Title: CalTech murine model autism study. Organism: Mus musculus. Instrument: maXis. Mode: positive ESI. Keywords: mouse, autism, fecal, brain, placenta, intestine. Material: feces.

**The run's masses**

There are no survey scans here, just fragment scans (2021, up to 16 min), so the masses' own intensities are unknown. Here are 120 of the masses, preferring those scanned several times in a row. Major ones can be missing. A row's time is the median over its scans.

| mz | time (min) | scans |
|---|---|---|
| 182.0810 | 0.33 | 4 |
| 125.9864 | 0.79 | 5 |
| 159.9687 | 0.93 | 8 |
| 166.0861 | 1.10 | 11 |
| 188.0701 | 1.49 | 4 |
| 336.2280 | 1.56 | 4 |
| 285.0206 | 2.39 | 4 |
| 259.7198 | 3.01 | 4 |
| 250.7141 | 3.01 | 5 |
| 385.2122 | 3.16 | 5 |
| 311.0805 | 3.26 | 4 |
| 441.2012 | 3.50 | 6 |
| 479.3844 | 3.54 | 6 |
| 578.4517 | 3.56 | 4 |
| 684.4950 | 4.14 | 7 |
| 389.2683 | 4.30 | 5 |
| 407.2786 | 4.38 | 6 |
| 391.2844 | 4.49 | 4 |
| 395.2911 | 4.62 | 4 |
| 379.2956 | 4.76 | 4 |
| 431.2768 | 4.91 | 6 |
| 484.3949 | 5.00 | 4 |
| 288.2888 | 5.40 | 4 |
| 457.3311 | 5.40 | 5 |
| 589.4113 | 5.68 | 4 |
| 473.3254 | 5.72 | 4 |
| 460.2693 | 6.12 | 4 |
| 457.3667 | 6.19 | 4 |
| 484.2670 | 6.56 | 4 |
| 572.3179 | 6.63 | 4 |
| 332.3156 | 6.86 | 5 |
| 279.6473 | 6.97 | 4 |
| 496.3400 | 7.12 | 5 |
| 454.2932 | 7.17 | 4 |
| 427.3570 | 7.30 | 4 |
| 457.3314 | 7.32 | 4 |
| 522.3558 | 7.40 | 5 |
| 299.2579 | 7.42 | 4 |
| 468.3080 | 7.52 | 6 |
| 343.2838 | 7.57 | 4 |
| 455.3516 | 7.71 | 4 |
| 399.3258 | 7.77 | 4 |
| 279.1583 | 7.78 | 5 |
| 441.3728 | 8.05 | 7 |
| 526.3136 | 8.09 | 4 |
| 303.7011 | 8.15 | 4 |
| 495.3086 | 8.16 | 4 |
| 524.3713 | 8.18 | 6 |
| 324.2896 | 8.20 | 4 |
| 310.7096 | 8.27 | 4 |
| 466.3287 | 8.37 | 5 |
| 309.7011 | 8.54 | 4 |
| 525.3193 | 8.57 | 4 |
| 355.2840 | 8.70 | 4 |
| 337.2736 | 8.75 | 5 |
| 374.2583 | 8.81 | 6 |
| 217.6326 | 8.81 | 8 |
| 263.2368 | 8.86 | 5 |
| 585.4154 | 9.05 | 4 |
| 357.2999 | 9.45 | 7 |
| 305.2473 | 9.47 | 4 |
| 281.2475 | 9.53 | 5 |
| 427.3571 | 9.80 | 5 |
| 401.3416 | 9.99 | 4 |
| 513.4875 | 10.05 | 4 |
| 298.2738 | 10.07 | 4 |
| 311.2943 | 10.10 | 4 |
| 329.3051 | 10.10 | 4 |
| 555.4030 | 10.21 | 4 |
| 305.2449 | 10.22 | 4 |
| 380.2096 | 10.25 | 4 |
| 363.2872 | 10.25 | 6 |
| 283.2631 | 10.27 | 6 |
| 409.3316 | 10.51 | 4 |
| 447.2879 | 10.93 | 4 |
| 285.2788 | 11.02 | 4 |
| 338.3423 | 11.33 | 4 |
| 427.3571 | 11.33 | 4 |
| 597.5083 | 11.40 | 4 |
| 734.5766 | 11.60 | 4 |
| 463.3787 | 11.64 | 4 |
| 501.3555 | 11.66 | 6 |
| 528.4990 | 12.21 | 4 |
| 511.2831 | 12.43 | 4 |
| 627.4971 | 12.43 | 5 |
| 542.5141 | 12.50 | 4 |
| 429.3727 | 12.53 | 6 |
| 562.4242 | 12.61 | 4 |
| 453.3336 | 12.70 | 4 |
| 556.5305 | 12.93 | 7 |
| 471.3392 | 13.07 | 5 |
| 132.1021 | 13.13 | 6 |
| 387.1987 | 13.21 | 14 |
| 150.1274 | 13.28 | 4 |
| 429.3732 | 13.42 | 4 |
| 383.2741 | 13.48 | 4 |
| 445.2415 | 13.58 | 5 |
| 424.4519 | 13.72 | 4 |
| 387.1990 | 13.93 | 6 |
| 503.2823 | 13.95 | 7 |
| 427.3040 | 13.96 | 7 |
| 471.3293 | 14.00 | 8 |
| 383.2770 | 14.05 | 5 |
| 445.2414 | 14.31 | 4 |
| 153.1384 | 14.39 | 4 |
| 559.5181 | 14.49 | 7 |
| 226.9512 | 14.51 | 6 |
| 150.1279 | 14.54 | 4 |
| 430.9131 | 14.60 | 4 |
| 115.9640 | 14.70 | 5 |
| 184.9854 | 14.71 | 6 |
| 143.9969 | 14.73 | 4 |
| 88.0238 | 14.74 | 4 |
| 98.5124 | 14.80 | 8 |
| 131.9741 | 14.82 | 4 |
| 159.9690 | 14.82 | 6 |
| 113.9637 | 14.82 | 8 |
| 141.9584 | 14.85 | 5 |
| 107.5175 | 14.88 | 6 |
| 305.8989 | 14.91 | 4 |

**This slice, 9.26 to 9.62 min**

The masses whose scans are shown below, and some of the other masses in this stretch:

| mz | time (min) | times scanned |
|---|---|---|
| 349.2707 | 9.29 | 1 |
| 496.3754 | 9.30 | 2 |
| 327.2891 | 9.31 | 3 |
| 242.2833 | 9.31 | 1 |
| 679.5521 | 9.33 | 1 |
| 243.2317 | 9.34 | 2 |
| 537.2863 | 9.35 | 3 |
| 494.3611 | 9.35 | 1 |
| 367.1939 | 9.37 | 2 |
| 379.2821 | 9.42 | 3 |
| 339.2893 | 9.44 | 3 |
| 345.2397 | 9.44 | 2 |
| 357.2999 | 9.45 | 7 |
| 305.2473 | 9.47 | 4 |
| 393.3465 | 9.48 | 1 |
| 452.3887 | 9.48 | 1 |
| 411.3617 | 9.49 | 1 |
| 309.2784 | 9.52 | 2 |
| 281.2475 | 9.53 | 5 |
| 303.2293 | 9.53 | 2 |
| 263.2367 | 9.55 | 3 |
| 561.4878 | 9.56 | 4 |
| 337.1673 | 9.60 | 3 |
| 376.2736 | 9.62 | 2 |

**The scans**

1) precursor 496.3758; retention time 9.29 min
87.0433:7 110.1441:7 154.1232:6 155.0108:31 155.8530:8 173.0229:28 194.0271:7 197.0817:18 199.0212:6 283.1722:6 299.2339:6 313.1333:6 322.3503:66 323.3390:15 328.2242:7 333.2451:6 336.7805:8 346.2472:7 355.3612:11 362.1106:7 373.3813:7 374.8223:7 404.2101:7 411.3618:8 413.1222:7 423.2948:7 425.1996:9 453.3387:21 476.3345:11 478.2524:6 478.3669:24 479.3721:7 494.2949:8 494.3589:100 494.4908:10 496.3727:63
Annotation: Composition C25H55NO6P+; not identified further. A better scan would help confirm this.

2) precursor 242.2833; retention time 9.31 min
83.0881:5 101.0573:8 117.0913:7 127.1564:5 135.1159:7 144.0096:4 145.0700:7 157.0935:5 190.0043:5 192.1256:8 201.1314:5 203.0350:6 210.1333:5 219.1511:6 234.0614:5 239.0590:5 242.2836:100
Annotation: Best ion formula, uncertain: C16H36N+. A better scan would help confirm this.

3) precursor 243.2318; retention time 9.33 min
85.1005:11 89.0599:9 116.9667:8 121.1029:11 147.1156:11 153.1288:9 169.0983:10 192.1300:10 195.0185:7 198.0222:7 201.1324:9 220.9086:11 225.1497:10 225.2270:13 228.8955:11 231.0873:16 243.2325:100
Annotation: Composition C15H31O2+; not identified further. A better scan would help confirm this.

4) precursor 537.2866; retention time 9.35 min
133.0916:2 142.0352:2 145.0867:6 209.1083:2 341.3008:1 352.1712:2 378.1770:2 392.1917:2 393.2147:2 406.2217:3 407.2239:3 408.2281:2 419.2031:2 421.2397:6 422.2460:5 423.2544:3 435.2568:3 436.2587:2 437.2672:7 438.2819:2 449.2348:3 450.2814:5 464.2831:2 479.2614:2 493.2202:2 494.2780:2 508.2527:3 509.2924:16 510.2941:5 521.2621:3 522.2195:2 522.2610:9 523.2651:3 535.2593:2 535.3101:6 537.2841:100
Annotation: Ion C33H37N4O3+, likely [M+H]+ of C33H36N4O3; structure open. Estimated probability 0.76.
Peaks:
  145.0867 = C7H13O3+
  209.1083 = C14H13N2+
  352.1712 = C25H22NO+
  393.2147 = C24H29N2O3+
  407.2239 = C27H27N4+
  419.2031 = C30H27O2+
  421.2397 = C28H29N4+
  423.2544 = C28H31N4+
  435.2568 = C29H31N4+
  437.2672 = C29H33N4+
  438.2819 = C31H36NO+
  449.2348 = C29H29N4O+
  450.2814 = C32H36NO+
  493.2202 = C30H29N4O3+
  494.2780 = C32H36N3O2+
  509.2924 = C32H37N4O2+
  537.2841 = precursor

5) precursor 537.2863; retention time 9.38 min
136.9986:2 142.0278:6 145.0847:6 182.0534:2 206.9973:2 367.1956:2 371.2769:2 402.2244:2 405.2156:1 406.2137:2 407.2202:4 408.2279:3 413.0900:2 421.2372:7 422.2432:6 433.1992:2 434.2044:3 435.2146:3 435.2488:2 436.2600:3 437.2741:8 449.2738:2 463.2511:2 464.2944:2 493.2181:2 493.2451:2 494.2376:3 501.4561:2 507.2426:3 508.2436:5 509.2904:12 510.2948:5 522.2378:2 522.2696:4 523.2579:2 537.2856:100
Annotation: Ion C33H37N4O3+, likely [M+H]+ of C33H36N4O3; structure open. Estimated probability 0.76. Likely class: Tetrapyrroles and derivatives. A better scan would help confirm this.
Peaks:
  145.0847 = C7H13O3+
  405.2156 = C25H29N2O3+
  407.2202 = C27H27N4+
  408.2279 = C24H30N3O3+
  421.2372 = C28H29N4+
  422.2432 = C25H32N3O3+
  433.1992 = C28H25N4O+
  435.2146 = C28H27N4O+
  463.2511 = C30H31N4O+
  493.2451 = C32H33N2O3+
  509.2904 = C32H37N4O2+
  537.2856 = precursor

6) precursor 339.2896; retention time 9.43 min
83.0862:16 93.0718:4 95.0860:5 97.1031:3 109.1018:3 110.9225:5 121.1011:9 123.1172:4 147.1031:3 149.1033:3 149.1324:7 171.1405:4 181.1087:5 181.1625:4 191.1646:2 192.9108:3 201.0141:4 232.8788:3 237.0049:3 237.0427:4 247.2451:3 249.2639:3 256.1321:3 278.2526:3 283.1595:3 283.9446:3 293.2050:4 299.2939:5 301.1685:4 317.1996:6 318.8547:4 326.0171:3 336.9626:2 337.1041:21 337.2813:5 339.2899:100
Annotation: Best ion formula, uncertain: C21H39O3+.

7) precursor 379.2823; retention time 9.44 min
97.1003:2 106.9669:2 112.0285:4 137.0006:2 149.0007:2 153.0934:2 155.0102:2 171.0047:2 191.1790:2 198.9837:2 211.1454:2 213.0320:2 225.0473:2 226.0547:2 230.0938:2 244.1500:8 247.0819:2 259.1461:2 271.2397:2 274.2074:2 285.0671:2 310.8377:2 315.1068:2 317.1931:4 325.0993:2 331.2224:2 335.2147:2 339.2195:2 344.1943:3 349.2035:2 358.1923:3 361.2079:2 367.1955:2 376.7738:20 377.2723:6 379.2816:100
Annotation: Best ion formula, uncertain: C23H39O4+. A better scan would help confirm this.

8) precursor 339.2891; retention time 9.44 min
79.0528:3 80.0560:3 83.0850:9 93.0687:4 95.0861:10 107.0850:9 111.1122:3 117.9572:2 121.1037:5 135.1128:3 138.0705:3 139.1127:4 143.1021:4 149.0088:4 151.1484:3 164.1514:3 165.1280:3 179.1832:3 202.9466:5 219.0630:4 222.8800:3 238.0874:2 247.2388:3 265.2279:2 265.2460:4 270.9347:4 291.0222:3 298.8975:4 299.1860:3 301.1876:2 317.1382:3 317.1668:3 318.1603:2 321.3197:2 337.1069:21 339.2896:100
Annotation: Best ion formula, uncertain: C21H39O3+.

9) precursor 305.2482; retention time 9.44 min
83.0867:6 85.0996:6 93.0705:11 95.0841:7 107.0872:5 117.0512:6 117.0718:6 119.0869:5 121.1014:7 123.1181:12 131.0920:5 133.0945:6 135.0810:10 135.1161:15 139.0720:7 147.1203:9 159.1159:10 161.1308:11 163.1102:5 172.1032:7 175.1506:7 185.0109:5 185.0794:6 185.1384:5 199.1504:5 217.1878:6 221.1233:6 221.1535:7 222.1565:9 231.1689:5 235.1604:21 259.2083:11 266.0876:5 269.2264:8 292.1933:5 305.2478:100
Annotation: Composition C20H33O2+; not identified further.

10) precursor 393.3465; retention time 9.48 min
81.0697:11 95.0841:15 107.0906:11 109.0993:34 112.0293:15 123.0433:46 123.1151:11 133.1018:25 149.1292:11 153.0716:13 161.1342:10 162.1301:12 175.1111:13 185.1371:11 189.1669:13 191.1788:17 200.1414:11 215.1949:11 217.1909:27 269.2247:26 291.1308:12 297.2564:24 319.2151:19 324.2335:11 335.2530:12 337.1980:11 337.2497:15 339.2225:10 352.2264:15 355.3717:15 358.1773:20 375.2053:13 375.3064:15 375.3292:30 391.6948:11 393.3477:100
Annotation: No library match. No formula scored well. Small ions: 133.1018 C10H13+, 81.0697 C6H9+.

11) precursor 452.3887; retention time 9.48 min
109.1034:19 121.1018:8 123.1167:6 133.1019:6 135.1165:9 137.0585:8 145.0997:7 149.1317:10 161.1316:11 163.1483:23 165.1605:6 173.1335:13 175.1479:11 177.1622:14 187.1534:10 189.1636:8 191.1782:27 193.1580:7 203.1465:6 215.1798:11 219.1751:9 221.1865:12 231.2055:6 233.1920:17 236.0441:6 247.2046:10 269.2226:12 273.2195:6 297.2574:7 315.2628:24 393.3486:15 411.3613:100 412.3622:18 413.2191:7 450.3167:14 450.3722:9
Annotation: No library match. Formula candidates: C31H50NO+, score 0.55. The first would be C31H49NO as [M+H]+. Assuming C31H50NO+: fragment formulas: 411.3613 C29H47O+, 393.3486 C29H45+, 297.2574 C22H33+, 273.2195 C19H29O+, 247.2046 C17H27O+, 219.1751 C15H23O+, 215.1798 C16H23+, 193.1580 C13H21O+, 191.1782 C14H23+, 189.1636 C14H21+, 177.1622 C13H21+, 175.1479 C13H19+, 173.1335 C13H17+, 163.1483 C12H19+, 161.1316 C12H17+, 149.1317 C11H17+, 145.0997 C11H13+, 135.1165 C10H15+, 133.1019 C10H13+, 123.1167 C9H15+, 121.1018 C9H13+.

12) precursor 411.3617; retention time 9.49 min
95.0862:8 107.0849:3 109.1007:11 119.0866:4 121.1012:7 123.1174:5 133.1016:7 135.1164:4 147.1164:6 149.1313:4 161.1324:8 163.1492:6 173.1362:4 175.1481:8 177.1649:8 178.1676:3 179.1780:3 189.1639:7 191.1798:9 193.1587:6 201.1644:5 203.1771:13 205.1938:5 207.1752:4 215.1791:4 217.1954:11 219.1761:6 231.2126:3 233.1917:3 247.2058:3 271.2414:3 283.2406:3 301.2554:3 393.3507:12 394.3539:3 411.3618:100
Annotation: Ion C29H47O+, likely [M+H]+ of C29H46O; structure open. Estimated probability 0.86.
Peaks:
  95.0862 = C7H11+
  107.0849 = C8H11+
  109.1007 = C8H13+
  119.0866 = C9H11+
  121.1012 = C9H13+
  123.1174 = C9H15+
  133.1016 = C10H13+
  135.1164 = C10H15+
  147.1164 = C11H15+
  149.1313 = C11H17+
  161.1324 = C12H17+
  163.1492 = C12H19+
  175.1481 = C13H19+
  177.1649 = C13H21+
  179.1780 = C13H23+
  189.1639 = C14H21+
  191.1798 = C14H23+
  193.1587 = C13H21O+
  201.1644 = C15H21+
  205.1938 = C15H25+
  207.1752 = C14H23O+
  215.1791 = C16H23+
  217.1954 = C16H25+
  247.2058 = C17H27O+
  271.2414 = C20H31+
  283.2406 = C21H31+
  393.3507 = C29H45+
  411.3618 = precursor
Chance of each structure for C29H46O [M+H]+:
  CC1(C)CCC2CCC3(C)C(=CCC4C5(C)CCC(=O)C(C)(C)C5CCC43C)C2C1: 29%
  CC1CCC2(C)CCC3(C)C(=CCC4C5(C)CCC(=O)C(C)C5CCC43C)C2C1C: 3%
  not listed: 68%

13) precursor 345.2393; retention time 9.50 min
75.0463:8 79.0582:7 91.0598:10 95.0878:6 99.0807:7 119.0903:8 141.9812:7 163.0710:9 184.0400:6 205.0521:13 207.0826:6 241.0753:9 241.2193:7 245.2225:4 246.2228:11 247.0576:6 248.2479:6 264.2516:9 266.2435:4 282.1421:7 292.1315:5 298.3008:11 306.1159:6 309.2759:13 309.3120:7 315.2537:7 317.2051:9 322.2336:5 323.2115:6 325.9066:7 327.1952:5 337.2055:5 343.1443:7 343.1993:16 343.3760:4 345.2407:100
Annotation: Best ion formula, uncertain: C20H34NaO3+. Another ion of the same compound would help confirm this.

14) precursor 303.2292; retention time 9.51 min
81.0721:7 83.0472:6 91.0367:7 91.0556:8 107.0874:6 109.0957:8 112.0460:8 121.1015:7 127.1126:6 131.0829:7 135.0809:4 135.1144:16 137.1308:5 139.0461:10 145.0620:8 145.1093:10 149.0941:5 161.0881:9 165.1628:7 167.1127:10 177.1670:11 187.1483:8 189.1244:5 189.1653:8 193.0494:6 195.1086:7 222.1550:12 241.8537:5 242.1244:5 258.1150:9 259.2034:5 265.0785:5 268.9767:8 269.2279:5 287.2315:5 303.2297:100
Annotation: Best ion formula, uncertain: C20H31O2+. A better scan would help confirm this.

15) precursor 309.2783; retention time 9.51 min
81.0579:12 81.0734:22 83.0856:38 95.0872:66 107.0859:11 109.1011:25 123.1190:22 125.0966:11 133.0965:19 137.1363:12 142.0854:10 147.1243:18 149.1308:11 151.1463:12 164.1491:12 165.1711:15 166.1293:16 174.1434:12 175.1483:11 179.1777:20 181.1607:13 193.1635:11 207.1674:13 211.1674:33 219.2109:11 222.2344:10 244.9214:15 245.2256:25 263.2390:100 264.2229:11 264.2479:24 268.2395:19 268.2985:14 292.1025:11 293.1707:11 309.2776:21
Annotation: Composition C20H37O2+; not identified further.

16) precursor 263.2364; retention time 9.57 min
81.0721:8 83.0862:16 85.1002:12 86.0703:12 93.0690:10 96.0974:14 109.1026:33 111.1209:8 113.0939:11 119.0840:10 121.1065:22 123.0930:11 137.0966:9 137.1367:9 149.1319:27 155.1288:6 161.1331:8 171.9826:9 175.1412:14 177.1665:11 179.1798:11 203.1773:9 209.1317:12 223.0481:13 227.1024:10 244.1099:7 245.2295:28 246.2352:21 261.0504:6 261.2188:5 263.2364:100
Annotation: Composition C18H31O+; not identified further. Possibly formed in the source.

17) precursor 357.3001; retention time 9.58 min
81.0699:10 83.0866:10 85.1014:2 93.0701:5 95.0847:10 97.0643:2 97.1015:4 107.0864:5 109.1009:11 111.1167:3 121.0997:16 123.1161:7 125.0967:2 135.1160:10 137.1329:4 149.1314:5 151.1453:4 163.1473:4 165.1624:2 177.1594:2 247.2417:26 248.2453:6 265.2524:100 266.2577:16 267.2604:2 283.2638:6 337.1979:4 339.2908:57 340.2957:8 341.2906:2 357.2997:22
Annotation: Lipid MG 18:1 (C21H40O4, [M+H]+), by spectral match. Double-bond position and branching are not determined. (monoacylglycerol).
Peaks:
  81.0699 = C6H9+
  83.0866 = C6H11+
  85.1014 = C6H13+
  93.0701 = C7H9+
  95.0847 = C7H11+
  97.0643 = C6H9O+
  97.1015 = C7H13+
  107.0864 = C8H11+
  109.1009 = C8H13+
  111.1167 = C8H15+
  121.0997 = C9H13+
  123.1161 = C9H15+
  125.0967 = C8H13O+
  135.1160 = C10H15+
  137.1329 = C10H17+
  149.1314 = C11H17+
  163.1473 = C12H19+
  165.1624 = C12H21+
  247.2417 = C18H31+
  265.2524 = C18H33O+
  283.2638 = C18H35O2+
  339.2908 = C21H39O3+
  357.2997 = precursor

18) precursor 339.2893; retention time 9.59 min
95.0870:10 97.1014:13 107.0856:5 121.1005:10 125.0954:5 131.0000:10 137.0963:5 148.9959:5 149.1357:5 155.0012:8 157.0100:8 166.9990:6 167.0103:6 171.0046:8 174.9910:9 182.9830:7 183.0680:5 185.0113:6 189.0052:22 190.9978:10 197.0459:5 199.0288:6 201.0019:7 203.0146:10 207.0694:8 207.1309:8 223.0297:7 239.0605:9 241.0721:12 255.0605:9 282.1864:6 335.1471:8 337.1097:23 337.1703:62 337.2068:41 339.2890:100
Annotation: Appears at about the same time as scan 17, and the two masses fit one molecule, C21H40O4, as [M+H]+ there and [M+H-H2O]+ here. That would make the ion C21H39O3+.

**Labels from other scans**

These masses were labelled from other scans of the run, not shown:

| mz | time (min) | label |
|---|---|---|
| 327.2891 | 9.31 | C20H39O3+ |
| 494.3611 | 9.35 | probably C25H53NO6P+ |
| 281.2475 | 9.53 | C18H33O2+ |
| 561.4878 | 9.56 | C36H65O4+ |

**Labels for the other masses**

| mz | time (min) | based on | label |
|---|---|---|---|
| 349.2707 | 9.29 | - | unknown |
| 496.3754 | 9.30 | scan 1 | probably C25H55NO6P+ |
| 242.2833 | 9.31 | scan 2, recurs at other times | tentatively C16H36N+ (perhaps background, or a peak's tail) |
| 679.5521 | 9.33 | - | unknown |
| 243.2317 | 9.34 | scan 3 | probably C15H31O2+ |
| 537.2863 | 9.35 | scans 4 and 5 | probably C33H36N4O3 [M+H]+ |
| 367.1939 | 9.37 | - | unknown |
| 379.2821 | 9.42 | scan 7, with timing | tentatively C23H39O4+, though it may just be [M+Na]+ of the molecule that gives 357.2999 (putatively MG 18:1) |
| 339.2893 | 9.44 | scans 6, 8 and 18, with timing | probably [M+H-H2O]+ of the molecule that gives 357.2999 (putatively MG 18:1) |
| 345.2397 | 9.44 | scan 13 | tentatively C20H34NaO3+ |
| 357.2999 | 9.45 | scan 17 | putatively MG 18:1, C21H40O4 [M+H]+ |
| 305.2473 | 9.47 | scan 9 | probably C20H33O2+ |
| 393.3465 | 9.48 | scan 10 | unknown |
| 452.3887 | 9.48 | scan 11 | unknown |
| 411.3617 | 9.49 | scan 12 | probably C29H46O [M+H]+ |
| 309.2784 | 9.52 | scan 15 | probably C20H37O2+ |
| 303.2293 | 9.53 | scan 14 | tentatively C20H31O2+ |
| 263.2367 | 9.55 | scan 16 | probably C18H31O+ |
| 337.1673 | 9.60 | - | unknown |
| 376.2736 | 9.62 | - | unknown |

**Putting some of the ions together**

- At 9.45 min, 2 masses probably come from one molecule, putatively MG 18:1 (C21H40O4): 357.2999 [M+H]+ and 339.2893 [M+H-H2O]+.